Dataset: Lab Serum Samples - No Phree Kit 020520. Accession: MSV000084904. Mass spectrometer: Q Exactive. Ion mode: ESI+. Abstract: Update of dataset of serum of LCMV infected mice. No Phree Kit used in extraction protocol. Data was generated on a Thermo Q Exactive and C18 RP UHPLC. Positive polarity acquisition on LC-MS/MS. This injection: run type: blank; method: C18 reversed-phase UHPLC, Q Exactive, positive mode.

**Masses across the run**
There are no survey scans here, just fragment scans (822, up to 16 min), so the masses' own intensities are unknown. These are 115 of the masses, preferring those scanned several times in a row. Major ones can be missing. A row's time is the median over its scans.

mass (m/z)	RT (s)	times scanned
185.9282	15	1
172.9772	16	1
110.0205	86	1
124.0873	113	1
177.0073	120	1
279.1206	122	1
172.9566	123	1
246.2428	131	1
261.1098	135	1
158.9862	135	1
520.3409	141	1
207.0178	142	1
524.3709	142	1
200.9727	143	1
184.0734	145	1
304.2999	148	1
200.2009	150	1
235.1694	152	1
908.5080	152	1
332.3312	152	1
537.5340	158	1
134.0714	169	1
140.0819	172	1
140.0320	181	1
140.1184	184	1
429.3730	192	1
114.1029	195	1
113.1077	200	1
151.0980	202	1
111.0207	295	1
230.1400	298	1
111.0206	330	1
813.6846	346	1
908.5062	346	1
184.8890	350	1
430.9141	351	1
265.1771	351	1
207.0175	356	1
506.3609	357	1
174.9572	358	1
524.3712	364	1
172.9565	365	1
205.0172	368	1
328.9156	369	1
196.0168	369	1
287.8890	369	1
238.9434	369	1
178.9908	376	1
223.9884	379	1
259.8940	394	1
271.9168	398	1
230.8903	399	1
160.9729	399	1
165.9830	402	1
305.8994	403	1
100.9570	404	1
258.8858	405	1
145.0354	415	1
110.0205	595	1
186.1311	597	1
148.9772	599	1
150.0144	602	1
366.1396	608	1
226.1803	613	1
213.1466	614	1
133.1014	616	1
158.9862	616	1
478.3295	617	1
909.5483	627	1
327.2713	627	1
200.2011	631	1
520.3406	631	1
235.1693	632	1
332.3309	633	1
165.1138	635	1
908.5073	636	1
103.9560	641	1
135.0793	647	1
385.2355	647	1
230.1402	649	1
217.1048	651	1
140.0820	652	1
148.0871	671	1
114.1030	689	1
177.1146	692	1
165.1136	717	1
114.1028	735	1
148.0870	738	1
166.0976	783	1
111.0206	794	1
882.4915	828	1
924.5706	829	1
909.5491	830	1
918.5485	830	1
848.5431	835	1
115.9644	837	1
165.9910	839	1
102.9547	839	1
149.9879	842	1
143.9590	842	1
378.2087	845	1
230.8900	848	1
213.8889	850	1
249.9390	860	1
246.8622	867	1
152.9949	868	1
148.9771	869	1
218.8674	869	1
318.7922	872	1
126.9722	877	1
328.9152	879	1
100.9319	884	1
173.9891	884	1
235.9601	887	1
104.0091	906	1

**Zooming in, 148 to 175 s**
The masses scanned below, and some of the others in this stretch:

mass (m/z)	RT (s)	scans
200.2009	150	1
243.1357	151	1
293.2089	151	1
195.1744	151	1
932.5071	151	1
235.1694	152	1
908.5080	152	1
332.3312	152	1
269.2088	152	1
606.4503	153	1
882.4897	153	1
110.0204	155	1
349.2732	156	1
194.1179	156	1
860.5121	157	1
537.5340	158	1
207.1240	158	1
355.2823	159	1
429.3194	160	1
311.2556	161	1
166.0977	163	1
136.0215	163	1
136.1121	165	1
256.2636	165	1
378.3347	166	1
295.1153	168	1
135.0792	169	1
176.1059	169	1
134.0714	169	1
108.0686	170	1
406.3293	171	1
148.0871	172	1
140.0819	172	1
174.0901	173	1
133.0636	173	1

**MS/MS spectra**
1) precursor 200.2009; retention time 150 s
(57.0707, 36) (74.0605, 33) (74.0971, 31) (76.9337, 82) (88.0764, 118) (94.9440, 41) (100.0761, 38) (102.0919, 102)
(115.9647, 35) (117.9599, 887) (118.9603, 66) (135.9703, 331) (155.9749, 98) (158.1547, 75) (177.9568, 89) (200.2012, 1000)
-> Fragment formulas: 158.1547 C9H20NO+, 102.0919 C5H12NO+, 88.0764 C4H10NO+. C12H26NO+; most likely C12H25NO as [M+H]+. No structure assigned.

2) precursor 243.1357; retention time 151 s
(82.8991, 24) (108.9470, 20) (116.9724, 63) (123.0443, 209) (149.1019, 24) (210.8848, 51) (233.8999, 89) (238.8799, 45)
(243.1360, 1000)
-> C14H20NaO2+; most likely C14H20O2 as [M+Na]+. No structure assigned.

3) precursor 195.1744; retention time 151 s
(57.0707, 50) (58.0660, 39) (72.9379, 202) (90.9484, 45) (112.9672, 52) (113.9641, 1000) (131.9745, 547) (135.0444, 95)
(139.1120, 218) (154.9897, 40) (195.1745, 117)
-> Neutral losses: C4H8 to 139.1120. Ion formula C13H23O+; adduct and structure open. A better scan would help confirm this. Some main peaks are unassigned, so the spectrum may be mixed.

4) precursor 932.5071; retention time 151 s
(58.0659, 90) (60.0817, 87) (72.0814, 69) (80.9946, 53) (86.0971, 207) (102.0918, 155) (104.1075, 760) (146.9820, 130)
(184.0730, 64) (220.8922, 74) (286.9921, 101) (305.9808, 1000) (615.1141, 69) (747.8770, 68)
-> Low-mass fragments fit 104.1075 C5H14NO+, 102.0918 C5H12NO+, 86.0971 C5H12N+, 72.0814 C4H10N+, 58.0659 C3H8N+.

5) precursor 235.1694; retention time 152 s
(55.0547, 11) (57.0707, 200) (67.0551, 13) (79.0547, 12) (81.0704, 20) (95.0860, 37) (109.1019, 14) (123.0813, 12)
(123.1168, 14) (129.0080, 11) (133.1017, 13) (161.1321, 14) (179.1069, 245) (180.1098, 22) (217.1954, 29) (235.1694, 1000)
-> Neutral losses: C4H8 to 179.1069. Assigned ions: 179.1069 C11H15O2+, 95.0860 C7H11+, 57.0707 C4H9+. [M+H]+ of C15H22O2; a weak lead is 3,5-Ditert-butyl-4-hydroxybenzaldehyde, CC(C)(C)c1cc(C=O)cc(C(C)(C)C)c1O or something close to it. Estimated probability 0.56.
Candidates for C15H22O2 [M+H]+, with the chance of each:
3,5-Ditert-butyl-4-hydroxybenzaldehyde, CC(C)(C)c1cc(C=O)cc(C(C)(C)C)c1O: 42%
3,5-Di-tert-butylsalicylaldehyde, CC(C)(C)c1cc(C=O)c(O)c(C(C)(C)C)c1: 6%
not listed: 52%

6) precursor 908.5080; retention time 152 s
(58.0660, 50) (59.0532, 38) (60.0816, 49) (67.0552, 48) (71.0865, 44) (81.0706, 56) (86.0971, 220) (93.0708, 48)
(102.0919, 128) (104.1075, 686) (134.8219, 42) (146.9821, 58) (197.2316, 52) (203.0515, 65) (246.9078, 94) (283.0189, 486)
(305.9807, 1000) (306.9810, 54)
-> Low-mass fragments fit 104.1075 C5H14NO+, 102.0919 C5H12NO+, 86.0971 C5H12N+, 81.0706 C6H9+.

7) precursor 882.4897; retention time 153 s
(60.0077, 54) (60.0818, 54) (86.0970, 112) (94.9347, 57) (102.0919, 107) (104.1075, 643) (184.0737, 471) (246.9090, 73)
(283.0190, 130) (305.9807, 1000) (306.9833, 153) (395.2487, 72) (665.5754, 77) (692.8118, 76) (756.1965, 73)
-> Low-mass fragments fit 104.1075 C5H14NO+, 102.0919 C5H12NO+, 86.0970 C5H12N+.

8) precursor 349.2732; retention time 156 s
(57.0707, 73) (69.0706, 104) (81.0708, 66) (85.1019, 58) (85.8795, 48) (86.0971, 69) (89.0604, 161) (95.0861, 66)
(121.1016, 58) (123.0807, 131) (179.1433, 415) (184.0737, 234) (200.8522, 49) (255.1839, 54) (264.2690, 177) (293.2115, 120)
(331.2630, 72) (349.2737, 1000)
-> Neutral losses: H2O to 331.2630, C4H8 to 293.2115. Low-mass fragments fit 123.0807 C8H11O+, 95.0861 C7H11+, 89.0604 C4H9O2+, 86.0971 C5H12N+, 69.0706 C5H9+.

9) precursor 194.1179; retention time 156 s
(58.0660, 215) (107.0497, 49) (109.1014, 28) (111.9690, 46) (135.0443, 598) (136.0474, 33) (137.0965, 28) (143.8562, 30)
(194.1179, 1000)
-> Neutral losses: C3H9N to 135.0443. Assigned ions: 137.0965 C9H13O+, 135.0443 C8H7O2+, 107.0497 C7H7O+, 58.0660 C3H8N+. [M]+ of C11H16NO2; a weak lead is (4-carboxyphenyl)methyl-trimethylazanium, C[N+](C)(C)Cc1ccc(C(=O)O)cc1 or something close to it. Estimated probability 0.52.
Candidates for C11H16NO2 [M]+, with the chance of each:
(4-carboxyphenyl)methyl-trimethylazanium, C[N+](C)(C)Cc1ccc(C(=O)O)cc1: 35%
(3-carboxyphenyl)methyl-trimethylazanium, C[N+](C)(C)Cc1cccc(C(=O)O)c1: 6%
not listed: 59%

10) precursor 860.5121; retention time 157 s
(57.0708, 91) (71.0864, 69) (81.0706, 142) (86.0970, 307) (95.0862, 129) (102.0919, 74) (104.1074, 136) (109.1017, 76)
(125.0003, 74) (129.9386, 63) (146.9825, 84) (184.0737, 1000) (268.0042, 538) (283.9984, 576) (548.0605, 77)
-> Low-mass fragments fit 109.1017 C8H13+, 104.1074 C5H14NO+, 95.0862 C7H11+, 86.0970 C5H12N+, 81.0706 C6H9+.

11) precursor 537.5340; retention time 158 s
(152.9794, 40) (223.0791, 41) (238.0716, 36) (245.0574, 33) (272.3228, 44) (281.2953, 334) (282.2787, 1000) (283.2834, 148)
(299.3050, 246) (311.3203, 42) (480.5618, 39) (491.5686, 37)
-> Ion formula probably C34H69N2O2+. A better scan would help confirm this.

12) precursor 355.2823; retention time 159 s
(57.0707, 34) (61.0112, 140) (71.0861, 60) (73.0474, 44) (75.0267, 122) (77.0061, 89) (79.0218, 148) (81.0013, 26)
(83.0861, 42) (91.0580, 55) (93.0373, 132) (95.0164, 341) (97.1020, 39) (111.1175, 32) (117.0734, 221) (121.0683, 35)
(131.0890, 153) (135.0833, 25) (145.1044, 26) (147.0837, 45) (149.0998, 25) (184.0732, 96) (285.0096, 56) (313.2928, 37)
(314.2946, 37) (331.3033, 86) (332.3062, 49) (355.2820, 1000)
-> Ion formula C19H40NaO4+; adduct and structure open. This ion alone may not settle the call. Some main peaks are unassigned, so the spectrum may be mixed.

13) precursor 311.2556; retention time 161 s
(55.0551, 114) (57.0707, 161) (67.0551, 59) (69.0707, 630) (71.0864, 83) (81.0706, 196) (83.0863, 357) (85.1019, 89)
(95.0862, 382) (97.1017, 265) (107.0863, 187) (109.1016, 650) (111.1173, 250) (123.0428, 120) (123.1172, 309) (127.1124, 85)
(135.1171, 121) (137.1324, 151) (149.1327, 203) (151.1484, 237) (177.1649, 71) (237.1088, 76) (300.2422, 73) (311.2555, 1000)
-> Low-mass fragments fit 109.1016 C8H13+, 97.1017 C7H13+, 95.0862 C7H11+, 83.0863 C6H11+, 69.0707 C5H9+.

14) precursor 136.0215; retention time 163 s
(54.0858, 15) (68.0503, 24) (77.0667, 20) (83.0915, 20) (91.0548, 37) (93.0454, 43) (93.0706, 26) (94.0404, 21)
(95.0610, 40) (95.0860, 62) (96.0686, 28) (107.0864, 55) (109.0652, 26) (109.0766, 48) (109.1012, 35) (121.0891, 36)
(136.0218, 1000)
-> Unknown.

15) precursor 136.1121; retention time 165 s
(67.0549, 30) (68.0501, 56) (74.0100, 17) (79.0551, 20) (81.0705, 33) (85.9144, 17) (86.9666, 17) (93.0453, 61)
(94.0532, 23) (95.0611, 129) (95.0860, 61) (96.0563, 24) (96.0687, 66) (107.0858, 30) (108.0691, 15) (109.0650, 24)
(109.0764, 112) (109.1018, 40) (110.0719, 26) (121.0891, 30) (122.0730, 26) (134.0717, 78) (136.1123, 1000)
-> Neutral losses: HCN to 109.1018, C5H8 to 68.0501. Assigned product ions: 109.1018 C8H13+, 95.0860 C7H11+, 81.0705 C6H9+, 68.0501 C4H6N+. Ion formula probably C9H14N+.

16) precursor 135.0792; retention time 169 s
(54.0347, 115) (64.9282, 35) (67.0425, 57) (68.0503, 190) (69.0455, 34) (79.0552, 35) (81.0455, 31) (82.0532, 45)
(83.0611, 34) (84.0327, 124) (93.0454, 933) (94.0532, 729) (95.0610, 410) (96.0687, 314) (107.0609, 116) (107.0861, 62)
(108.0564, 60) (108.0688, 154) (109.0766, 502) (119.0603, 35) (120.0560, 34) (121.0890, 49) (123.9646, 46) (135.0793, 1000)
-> Neutral losses: HCN to 108.0688. Low-mass fragments fit 107.0861 C8H11+, 107.0609 C6H7N2+, 95.0610 C5H7N2+, 93.0454 C5H5N2+, 68.0503 C4H6N+.

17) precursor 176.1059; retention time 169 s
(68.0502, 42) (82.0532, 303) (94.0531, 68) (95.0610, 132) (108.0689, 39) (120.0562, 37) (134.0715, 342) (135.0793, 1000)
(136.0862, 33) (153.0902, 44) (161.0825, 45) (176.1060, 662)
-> Low-mass fragments fit 134.0715 C7H8N3+.

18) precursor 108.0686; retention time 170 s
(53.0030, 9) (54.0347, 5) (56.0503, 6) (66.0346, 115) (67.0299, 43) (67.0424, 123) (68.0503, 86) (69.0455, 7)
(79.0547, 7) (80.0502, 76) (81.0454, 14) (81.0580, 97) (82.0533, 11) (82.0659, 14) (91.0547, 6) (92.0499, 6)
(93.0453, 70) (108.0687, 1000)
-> Neutral losses: HCN to 81.0580. Low-mass fragments fit 93.0453 C5H5N2+, 80.0502 C5H6N+, 68.0503 C4H6N+, 67.0299 C3H3N2+, 66.0346 C4H4N+.

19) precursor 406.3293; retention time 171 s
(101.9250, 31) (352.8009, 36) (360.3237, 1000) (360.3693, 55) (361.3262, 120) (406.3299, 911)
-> Ion formula probably C23H45NNaO3+.

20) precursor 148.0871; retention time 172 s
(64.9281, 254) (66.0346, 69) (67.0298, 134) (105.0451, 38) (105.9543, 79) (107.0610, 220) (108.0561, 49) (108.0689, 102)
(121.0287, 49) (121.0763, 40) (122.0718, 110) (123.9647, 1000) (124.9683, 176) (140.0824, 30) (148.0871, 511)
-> Assigned ions: 122.0718 C6H8N3+, 107.0610 C6H7N2+, 67.0298 C3H3N2+, 66.0346 C4H4N+. Ion formula probably C8H10N3+. Some main peaks are unassigned, so the spectrum may be mixed.

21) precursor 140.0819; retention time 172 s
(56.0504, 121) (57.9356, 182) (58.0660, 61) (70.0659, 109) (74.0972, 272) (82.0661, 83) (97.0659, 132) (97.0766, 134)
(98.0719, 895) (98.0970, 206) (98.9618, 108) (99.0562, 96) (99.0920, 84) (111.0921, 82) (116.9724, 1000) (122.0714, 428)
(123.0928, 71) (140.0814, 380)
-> Neutral losses: H2O to 122.0714, C2H2O to 98.0719, HNCO to 97.0766. Fragments: 122.0714 C6H8N3+, 98.0719 C4H8N3+, 97.0766 C5H9N2+, 56.0504 C3H6N+. C6H10N3O+; most likely C6H9N3O as [M+H]+. No structure assigned.

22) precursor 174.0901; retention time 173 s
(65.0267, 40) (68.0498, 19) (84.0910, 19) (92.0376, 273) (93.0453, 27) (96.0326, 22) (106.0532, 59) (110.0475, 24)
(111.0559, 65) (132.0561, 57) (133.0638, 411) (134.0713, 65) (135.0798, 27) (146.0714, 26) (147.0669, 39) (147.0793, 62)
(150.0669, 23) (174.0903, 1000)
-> Neutral losses: HCN to 147.0793. Low-mass fragments fit 147.0669 C7H7N4+, 132.0561 C7H6N3+.

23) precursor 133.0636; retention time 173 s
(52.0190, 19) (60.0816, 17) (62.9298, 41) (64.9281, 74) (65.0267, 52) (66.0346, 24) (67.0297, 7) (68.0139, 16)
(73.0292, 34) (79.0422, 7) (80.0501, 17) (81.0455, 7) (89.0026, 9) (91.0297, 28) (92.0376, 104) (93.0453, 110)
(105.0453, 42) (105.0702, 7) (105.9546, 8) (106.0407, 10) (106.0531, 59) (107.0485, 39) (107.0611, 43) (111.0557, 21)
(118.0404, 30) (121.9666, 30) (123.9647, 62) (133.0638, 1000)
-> Neutral losses: HCN to 106.0531. Low-mass fragments fit 118.0404 C6H4N3+, 105.0453 C6H5N2+, 93.0453 C5H5N2+, 91.0297 C5H3N2+, 66.0346 C4H4N+.

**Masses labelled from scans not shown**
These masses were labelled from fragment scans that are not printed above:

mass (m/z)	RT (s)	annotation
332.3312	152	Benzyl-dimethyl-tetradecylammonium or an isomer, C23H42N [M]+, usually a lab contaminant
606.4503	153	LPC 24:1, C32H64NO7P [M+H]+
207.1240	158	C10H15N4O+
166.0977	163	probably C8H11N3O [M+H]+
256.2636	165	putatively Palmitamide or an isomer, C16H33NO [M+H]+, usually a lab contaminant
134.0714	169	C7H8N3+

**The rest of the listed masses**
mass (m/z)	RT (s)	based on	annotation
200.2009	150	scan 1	probably C12H25NO [M+H]+
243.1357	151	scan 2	probably C14H20O2 [M+Na]+
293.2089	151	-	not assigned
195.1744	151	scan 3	probably C13H23O+ (the spectrum may be mixed)
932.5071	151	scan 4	not assigned
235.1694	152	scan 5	tentatively 3,5-Ditert-butyl-4-hydroxybenzaldehyde or an isomer, C15H22O2 [M+H]+, usually a lab contaminant
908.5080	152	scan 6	not assigned
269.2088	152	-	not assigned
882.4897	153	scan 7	not assigned
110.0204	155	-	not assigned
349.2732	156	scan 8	not assigned
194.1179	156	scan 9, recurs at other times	tentatively (4-carboxyphenyl)methyl-trimethylazanium or an isomer, C11H16NO2 [M]+, usually a lab contaminant (perhaps background, or a peak's tail)
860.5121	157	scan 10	not assigned
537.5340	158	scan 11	tentatively C34H69N2O2+
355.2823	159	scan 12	probably C19H40NaO4+ (the spectrum may be mixed)
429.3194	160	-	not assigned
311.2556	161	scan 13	not assigned
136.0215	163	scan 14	not assigned
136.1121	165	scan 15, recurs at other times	tentatively C9H14N+ (perhaps background, or a peak's tail)
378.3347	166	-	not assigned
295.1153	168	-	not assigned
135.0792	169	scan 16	not assigned
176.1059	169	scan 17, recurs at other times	not assigned (perhaps background, or a peak's tail)
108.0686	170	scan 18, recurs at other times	not assigned (perhaps background, or a peak's tail)
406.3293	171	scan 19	tentatively C23H45NNaO3+
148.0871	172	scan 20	tentatively C8H10N3+ (the spectrum may be mixed)
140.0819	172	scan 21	probably C6H9N3O [M+H]+
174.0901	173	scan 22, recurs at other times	not assigned (perhaps background, or a peak's tail)
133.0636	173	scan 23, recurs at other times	not assigned (perhaps background, or a peak's tail)